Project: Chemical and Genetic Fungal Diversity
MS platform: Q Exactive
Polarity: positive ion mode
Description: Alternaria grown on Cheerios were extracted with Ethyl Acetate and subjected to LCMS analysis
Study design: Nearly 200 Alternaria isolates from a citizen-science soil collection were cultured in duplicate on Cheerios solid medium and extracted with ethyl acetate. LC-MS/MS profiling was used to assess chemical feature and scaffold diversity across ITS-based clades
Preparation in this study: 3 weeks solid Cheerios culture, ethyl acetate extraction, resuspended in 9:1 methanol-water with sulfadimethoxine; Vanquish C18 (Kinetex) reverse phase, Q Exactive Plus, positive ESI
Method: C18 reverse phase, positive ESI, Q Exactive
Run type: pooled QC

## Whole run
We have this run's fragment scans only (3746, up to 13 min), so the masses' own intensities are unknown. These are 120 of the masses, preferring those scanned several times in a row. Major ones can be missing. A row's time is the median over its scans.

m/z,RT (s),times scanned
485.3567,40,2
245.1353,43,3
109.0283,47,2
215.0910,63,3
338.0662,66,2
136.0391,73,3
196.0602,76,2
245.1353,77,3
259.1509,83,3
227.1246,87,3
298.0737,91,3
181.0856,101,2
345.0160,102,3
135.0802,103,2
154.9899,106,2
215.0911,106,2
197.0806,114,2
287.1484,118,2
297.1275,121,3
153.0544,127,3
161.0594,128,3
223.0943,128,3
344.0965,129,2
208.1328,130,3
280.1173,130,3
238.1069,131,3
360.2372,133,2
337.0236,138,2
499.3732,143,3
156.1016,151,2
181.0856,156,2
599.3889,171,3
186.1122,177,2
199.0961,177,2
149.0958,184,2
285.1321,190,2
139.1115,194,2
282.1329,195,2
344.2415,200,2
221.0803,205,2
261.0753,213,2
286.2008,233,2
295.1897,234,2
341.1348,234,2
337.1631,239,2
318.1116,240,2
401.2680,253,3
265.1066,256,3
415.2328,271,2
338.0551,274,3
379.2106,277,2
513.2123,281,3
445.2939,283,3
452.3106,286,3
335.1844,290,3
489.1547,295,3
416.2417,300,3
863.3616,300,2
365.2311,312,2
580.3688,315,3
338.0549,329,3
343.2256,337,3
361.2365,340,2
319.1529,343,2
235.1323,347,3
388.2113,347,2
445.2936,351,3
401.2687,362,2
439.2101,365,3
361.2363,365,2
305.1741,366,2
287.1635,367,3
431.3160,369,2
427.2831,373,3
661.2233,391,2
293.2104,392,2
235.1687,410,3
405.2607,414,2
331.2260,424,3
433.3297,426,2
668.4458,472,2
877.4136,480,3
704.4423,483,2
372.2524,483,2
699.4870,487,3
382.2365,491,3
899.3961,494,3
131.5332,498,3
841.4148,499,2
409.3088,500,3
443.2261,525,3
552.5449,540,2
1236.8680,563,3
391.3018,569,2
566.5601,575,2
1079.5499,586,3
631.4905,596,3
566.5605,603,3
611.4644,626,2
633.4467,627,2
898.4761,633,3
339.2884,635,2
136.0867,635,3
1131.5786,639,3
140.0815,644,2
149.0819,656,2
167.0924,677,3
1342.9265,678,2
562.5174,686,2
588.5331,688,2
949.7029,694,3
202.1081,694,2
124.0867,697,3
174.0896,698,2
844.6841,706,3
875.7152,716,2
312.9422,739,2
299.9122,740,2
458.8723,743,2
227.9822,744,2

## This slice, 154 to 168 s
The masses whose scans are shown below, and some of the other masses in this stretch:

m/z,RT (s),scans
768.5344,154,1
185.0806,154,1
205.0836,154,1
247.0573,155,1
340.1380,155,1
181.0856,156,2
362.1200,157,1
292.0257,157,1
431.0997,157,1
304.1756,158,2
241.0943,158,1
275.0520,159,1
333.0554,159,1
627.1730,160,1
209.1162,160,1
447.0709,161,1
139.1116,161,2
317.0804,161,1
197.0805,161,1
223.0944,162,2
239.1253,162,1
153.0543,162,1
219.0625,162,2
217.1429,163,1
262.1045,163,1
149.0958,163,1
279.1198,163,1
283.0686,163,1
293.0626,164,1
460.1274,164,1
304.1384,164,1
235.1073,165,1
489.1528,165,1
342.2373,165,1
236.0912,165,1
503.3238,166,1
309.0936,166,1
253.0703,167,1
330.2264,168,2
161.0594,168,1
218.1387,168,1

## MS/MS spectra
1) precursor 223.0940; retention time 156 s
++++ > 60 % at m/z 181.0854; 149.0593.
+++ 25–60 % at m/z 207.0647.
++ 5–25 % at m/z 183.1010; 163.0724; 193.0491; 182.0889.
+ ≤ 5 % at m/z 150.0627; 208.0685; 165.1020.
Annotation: Tentative composition C10H16NaO4+. A better scan would help confirm this.
Fragment ions: 149.0593 C9H9O2+; 163.0724 C8H12NaO2+ loss of C2H4O2; 181.0854 C10H13O3+; 183.1010 C10H15O3+ loss of HNaO

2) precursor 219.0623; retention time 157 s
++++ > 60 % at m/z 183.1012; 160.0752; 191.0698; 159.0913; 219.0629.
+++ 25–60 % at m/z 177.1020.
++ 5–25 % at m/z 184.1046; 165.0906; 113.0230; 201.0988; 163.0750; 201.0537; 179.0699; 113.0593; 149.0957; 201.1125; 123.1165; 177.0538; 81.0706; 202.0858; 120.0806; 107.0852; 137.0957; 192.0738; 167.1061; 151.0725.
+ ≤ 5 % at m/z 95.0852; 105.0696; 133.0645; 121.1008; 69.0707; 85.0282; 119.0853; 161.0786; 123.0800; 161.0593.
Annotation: Tentative composition C10H12NaO4+. Much of the strong signal is not assigned to this ion.

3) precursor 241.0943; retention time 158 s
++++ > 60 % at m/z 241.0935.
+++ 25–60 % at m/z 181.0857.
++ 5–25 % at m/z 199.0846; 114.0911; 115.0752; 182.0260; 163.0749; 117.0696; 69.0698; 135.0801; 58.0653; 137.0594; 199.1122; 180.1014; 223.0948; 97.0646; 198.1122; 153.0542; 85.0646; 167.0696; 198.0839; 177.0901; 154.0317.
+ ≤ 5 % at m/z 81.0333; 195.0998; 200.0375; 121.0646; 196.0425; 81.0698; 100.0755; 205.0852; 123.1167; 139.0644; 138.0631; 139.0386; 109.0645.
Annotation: C12H14N2NaO2+; most likely C12H14N2O2 as [M+Na]+. No structure assigned. Another ion of the same compound would help confirm this.
Fragment ions: 58.0653 C3H8N+; 69.0698 C5H9+; 81.0333 C5H5O+; 81.0698 C6H9+; 85.0646 C5H9O+; 97.0646 C6H9O+; 100.0755 C5H10NO+; 109.0645 C7H9O+; 114.0911 C6H12NO+; 115.0752 C6H11O2+; 117.0696 C9H9+; 121.0646 C8H9O+; 135.0801 C9H11O+; 137.0594 C8H9O2+; 139.0386 C8H6NNa+•; 153.0542 C9H8NNa+•; 163.0749 C10H11O2+ loss of C2H3N2Na; 167.0696 C10H10NNa+•; 177.0901 C11H13O2+ loss of CHN2Na; 181.0857 C11H12NNa+•; 199.0846 C10H12N2NaO+ loss of C2H2O; 241.0935 precursor

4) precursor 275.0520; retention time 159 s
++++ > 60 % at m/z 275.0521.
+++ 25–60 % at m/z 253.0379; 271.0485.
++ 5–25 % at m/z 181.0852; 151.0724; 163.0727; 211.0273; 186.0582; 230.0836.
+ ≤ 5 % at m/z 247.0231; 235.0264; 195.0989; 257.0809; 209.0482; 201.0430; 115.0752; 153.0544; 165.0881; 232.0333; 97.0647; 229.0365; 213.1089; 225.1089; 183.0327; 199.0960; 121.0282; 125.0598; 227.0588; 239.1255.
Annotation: The ion is C12H12NaO6+. A better scan would help confirm this. Much of the strong signal is not assigned to this ion.

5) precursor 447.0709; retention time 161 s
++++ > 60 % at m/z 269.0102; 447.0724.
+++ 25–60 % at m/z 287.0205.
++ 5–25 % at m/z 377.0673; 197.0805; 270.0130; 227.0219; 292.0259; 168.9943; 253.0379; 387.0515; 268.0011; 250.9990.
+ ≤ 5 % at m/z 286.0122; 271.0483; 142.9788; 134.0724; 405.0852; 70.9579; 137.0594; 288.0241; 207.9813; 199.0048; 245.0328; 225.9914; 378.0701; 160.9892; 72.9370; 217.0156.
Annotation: Formula candidates: C19H20NaO9S+ 0.36.

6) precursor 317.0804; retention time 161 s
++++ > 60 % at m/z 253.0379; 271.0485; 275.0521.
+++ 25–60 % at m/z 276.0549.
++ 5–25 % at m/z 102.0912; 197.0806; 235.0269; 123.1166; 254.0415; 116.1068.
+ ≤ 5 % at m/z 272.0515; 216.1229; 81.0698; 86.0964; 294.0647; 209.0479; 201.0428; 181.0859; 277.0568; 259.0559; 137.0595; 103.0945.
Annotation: By mass alone: 123.1166 C9H15+, 116.1068 C6H14NO+, 102.0912 C5H12NO+.

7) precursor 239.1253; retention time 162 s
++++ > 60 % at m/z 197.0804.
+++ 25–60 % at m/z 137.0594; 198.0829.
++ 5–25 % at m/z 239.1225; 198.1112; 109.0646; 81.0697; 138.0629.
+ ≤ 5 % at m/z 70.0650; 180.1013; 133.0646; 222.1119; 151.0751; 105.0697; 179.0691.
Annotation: The ion is C11H20NaO4+. Another ion of the same compound would help confirm this.

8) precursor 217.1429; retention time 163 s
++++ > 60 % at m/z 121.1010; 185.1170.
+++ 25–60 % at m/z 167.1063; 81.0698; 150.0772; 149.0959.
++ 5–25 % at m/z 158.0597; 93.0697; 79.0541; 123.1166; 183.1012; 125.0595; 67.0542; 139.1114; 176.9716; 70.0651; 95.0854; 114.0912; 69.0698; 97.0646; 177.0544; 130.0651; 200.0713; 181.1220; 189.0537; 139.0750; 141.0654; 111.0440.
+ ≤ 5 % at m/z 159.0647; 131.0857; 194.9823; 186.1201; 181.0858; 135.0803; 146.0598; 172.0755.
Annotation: Precursor loses CH4O to 185.1170. By mass alone: 139.1114 C9H15O+, 130.0651 C9H8N+, 123.1166 C9H15+, 97.0646 C6H9O+, 95.0854 C7H11+, 81.0698 C6H9+, 70.0651 C4H8N+, 69.0698 C5H9+, 67.0542 C5H7+.

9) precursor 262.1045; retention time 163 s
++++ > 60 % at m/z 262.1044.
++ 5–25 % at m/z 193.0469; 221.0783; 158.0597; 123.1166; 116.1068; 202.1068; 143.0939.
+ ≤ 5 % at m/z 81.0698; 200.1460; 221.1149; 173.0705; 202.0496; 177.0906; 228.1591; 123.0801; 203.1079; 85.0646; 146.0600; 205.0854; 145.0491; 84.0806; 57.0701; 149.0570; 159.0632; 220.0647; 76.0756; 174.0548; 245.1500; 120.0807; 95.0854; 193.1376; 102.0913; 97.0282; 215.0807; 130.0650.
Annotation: Tentative composition C12H17NNaO4+. Another ion of the same compound would help confirm this.
Fragment ions: 57.0701 C4H9+; 76.0756 C3H10NO+; 81.0698 C6H9+; 84.0806 C5H10N+; 85.0646 C5H9O+; 95.0854 C7H11+; 97.0282 C5H5O2+; 102.0913 C5H12NO+; 116.1068 C6H14NO+; 120.0807 C8H10N+; 123.0801 C8H11O+; 123.1166 C9H15+; 130.0650 C9H8N+; 145.0491 C6H9O4+; 146.0600 C9H8NO+; 149.0570 C7H10NaO2+; 158.0597 C10H8NO+; 174.0548 C10H8NO2+; 177.0906 C11H13O2+ loss of CH4NNaO2; 193.0469 C8H10NaO4+ loss of C4H7N; 202.1068 C9H16NO4+ loss of C3HNa; 205.0854 C12H13O3+; 221.0783 C10H14NaO4+ loss of C2H3N; 262.1044 precursor

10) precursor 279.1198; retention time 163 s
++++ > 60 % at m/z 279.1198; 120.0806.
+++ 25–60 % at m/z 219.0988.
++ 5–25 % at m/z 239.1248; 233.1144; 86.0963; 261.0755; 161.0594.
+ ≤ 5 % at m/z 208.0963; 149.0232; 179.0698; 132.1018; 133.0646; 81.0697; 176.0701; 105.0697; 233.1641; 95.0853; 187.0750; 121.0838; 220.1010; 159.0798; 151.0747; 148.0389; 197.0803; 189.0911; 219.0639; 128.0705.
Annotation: Precursor loses CH2O2 to 233.1144, C2H4O2 to 219.0988. By mass alone: 132.1018 C6H14NO2+, 120.0806 C8H10N+, 86.0963 C5H12N+. Often a marker: 120.0806 (phenylalanine immonium), 86.0963 (leucine or isoleucine immonium); isomers are possible.

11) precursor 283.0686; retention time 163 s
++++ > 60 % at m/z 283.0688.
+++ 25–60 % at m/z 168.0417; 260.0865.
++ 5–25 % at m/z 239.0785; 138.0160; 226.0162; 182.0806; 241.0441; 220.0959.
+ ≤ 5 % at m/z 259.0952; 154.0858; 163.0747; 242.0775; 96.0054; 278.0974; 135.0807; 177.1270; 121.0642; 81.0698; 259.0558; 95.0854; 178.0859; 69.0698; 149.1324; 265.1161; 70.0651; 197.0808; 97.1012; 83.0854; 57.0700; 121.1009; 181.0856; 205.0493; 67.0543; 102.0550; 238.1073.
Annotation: C13H12N2NaO4+; most likely C13H12N2O4 as [M+Na]+. No structure assigned. A better scan would help confirm this.
Fragment ions: 67.0543 C5H7+; 69.0698 C5H9+; 70.0651 C4H8N+; 81.0698 C6H9+; 96.0054 C2H3NNaO2+; 102.0550 C4H8NO2+; 121.0642 C8H9O+; 135.0807 C9H11O+; 138.0160 C4H5NNaO3+; 163.0747 C10H11O2+; 168.0417 C9H7NNaO+; 178.0859 C10H12NO2+; 205.0493 C11H9O4+ loss of C2H3N2Na; 239.0785 C12H12N2NaO2+ loss of CO2; 283.0688 precursor

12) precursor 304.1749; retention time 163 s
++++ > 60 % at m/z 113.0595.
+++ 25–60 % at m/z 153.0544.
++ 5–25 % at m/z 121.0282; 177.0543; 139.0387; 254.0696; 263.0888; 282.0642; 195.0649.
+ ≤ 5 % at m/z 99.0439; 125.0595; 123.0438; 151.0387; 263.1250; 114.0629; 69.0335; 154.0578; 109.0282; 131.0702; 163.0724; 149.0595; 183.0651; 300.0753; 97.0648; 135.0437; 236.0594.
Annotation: Tentatively C=C(C)C(=O)OCCOCCOCCOC(=O)C(=C)C (C14H22O6, [M+NH4]+).
Fragment ions: 99.0439 C5H7O2+; 113.0595 C6H9O2+; 121.0282 C7H5O2+; 123.0438 C7H7O2+; 125.0595 C7H9O2+; 139.0387 C7H7O3+; 151.0387 C8H7O3+; 153.0544 C8H9O3+
Chance of each structure for C14H22O6 [M+NH4]+: 0.52 C=C(C)C(=O)OCCOCCOCCOC(=O)C(=C)C; 0.03 8-[2-(2-methylprop-2-enoyloxy)ethoxy]-8-oxooctanoic acid, C=C(C)C(=O)OCCOC(=O)CCCCCCC(=O)O; 0.03 C=C(C)C(=O)OC(C)OCCOC(C)OC(=O)C(=C)C; 0.42 not listed

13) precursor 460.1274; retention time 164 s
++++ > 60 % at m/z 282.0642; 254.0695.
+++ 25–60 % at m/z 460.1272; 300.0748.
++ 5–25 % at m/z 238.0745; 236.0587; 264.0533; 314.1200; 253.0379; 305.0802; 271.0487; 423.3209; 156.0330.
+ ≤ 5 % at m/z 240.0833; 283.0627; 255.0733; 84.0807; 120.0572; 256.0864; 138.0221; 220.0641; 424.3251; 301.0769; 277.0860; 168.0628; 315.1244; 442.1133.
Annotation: Unknown.

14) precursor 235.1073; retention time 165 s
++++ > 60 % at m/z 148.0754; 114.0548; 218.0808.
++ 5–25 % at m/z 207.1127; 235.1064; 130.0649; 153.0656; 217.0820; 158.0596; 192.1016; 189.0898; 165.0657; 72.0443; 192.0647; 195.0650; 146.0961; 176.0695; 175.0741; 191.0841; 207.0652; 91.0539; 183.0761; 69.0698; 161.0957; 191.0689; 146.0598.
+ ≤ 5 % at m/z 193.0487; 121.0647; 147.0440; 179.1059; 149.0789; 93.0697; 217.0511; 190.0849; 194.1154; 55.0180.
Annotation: Tentatively N-[3-(2-formamidophenyl)-3-oxopropyl]acetamide, CC(=O)NCCC(=O)c1ccccc1NC=O or a related isomer (C12H14N2O3, [M+H]+).
Fragment ions: 69.0698 C5H9+; 72.0443 C3H6NO+; 91.0539 C7H7+; 93.0697 C7H9+; 114.0548 C5H8NO2+; 121.0647 C8H9O+; 130.0649 C9H8N+; 146.0598 C9H8NO+ loss of C3H7NO2; 146.0961 C10H12N+ loss of C2H3NO3; 147.0440 C9H7O2+ loss of C3H8N2O; 148.0754 C9H10NO+ loss of C3H5NO2; 153.0656 C7H9N2O2+ loss of C5H6O; 158.0596 C10H8NO+ loss of C2H7NO2; 161.0957 C11H13O+ loss of CH2N2O2; 165.0657 C8H9N2O2+ loss of C4H6O; 175.0741 C11H11O2+ loss of CH4N2O; 176.0695 C10H10NO2+ loss of C2H5NO; 179.1059 C11H15O2+ loss of CN2O; 183.0761 C8H11N2O3+ loss of C4H4; 191.0689 C11H11O3+ loss of CH4N2; 192.0647 C10H10NO3+ loss of C2H5N; 192.1016 C11H14NO2+ loss of HNCO; 207.1127 C11H15N2O2+ loss of CO; 218.0808 C12H12NO3+ loss of NH3; 235.1064 precursor
Chance of each structure for C12H14N2O3 [M+H]+: 0.38 N-[3-(2-formamidophenyl)-3-oxopropyl]acetamide, CC(=O)NCCC(=O)c1ccccc1NC=O; 0.62 not listed

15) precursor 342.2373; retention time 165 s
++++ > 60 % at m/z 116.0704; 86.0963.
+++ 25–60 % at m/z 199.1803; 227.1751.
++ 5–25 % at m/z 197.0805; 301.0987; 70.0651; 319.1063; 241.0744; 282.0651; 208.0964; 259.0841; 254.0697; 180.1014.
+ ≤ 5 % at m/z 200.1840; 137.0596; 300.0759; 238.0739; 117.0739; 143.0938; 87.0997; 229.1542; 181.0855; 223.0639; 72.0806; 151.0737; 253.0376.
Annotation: Tentatively Ile-Ile-Pro, CCC(C)C(N)C(=O)NC(C(=O)N1CCCC1C(=O)O)C(C)CC or a related isomer (C17H31N3O4, [M+H]+).
Fragment ions: 70.0651 C4H8N+; 86.0963 C5H12N+; 116.0704 C5H10NO2+; 137.0596 C8H9O2+; 180.1014 C10H14NO2+; 197.0805 C10H13O4+; 199.1803 C11H23N2O+; 227.1751 C12H23N2O2+
Chance of each structure for C17H31N3O4 [M+H]+: 0.06 Ile-Ile-Pro, CCC(C)C(N)C(=O)NC(C(=O)N1CCCC1C(=O)O)C(C)CC; 0.04 Ile-Leu-Pro, CCC(C)C(N)C(=O)NC(CC(C)C)C(=O)N1CCCC1C(=O)O; 0.90 not listed

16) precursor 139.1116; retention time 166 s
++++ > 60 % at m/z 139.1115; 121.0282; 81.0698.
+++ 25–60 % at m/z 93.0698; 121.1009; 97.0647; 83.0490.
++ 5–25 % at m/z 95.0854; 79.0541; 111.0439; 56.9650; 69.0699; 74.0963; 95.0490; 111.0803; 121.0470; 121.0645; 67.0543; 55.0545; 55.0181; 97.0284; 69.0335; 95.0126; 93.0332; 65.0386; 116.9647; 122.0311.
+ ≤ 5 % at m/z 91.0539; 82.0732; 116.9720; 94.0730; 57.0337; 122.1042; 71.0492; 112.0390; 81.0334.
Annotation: C9H15O+; most likely C9H14O as [M+H]+. No structure assigned.
Fragment ions: 55.0181 C3H3O+ loss of C6H12; 55.0545 C4H7+ loss of C5H8O; 57.0337 C3H5O+ loss of C6H10; 65.0386 C5H5+ loss of C4H10O; 67.0543 C5H7+ loss of C4H8O; 69.0335 C4H5O+ loss of C5H10; 69.0699 C5H9+ loss of C4H6O; 71.0492 C4H7O+ loss of C5H8; 79.0541 C6H7+ loss of C3H8O; 81.0334 C5H5O+ loss of C4H10; 81.0698 C6H9+ loss of C3H6O; 83.0490 C5H7O+ loss of C4H8; 91.0539 C7H7+; 93.0698 C7H9+ loss of C2H6O; 95.0490 C6H7O+ loss of C3H8; 95.0854 C7H11+ loss of C2H4O; 97.0647 C6H9O+ loss of C3H6; 111.0803 C7H11O+ loss of C2H4; 121.1009 C9H13+ loss of H2O; 139.1115 precursor

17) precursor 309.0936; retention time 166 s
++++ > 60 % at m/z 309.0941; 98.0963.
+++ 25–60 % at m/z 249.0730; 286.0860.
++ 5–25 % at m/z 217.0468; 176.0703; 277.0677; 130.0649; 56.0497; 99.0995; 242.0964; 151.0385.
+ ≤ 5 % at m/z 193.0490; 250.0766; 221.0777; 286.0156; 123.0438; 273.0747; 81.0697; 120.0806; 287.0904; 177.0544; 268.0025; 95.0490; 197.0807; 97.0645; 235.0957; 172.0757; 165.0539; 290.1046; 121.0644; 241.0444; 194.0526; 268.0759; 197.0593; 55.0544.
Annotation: C13H18NaO7+; most likely C13H18O7 as [M+Na]+. No structure assigned.

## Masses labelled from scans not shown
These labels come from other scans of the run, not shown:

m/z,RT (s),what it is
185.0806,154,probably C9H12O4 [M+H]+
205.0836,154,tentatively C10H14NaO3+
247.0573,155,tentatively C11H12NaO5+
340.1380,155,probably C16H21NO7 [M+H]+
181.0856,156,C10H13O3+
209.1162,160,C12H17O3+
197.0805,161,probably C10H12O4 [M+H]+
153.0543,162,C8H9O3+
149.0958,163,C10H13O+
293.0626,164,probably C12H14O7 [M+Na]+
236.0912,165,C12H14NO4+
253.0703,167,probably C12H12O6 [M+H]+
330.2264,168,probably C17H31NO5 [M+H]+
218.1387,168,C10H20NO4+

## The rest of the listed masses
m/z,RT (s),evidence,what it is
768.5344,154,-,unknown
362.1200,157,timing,probably [M+Na]+ of the molecule that gives 340.1380 (C16H21NO7)
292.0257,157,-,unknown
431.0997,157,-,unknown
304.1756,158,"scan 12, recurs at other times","tentatively C=C(C)C(=O)OCCOCCOCCOC(=O)C(=C)C, C14H22O6 [M+NH4]+, usually a lab contaminant (perhaps background, or a peak's tail)"
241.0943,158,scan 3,probably C12H14N2O2 [M+Na]+
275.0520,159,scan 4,probably C12H12NaO6+ (the spectrum may be mixed)
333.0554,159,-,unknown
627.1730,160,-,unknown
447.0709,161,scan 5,unknown
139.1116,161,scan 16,probably C9H14O [M+H]+
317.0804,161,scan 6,unknown
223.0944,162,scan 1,tentatively C10H16NaO4+
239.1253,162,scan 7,probably C11H20NaO4+
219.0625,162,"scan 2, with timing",probably [M+Na]+ of the molecule that gives 197.0805 (C10H12O4)
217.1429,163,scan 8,unknown
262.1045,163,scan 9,tentatively C12H17NNaO4+
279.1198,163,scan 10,unknown
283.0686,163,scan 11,probably C13H12N2O4 [M+Na]+
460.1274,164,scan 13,unknown
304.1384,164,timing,probably [M+NH4]+ of the molecule that gives 309.0936 (C13H18O7)
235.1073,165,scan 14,"tentatively N-[3-(2-formamidophenyl)-3-oxopropyl]acetamide or an isomer, C12H14N2O3 [M+H]+"
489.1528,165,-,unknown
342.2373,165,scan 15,"tentatively Ile-Ile-Pro or an isomer, C17H31N3O4 [M+H]+"
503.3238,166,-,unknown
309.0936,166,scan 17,probably C13H18O7 [M+Na]+
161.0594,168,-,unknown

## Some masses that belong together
- At 155 s, 2 masses probably come from one molecule, C16H21NO7: 340.1380 [M+H]+ and 362.1200 [M+Na]+.
- At 161 s, 2 masses probably come from one molecule, C10H12O4: 197.0805 [M+H]+ and 219.0625 [M+Na]+.
- At 166 s, 2 masses probably come from one molecule, C13H18O7: 309.0936 [M+Na]+ and 304.1384 [M+NH4]+.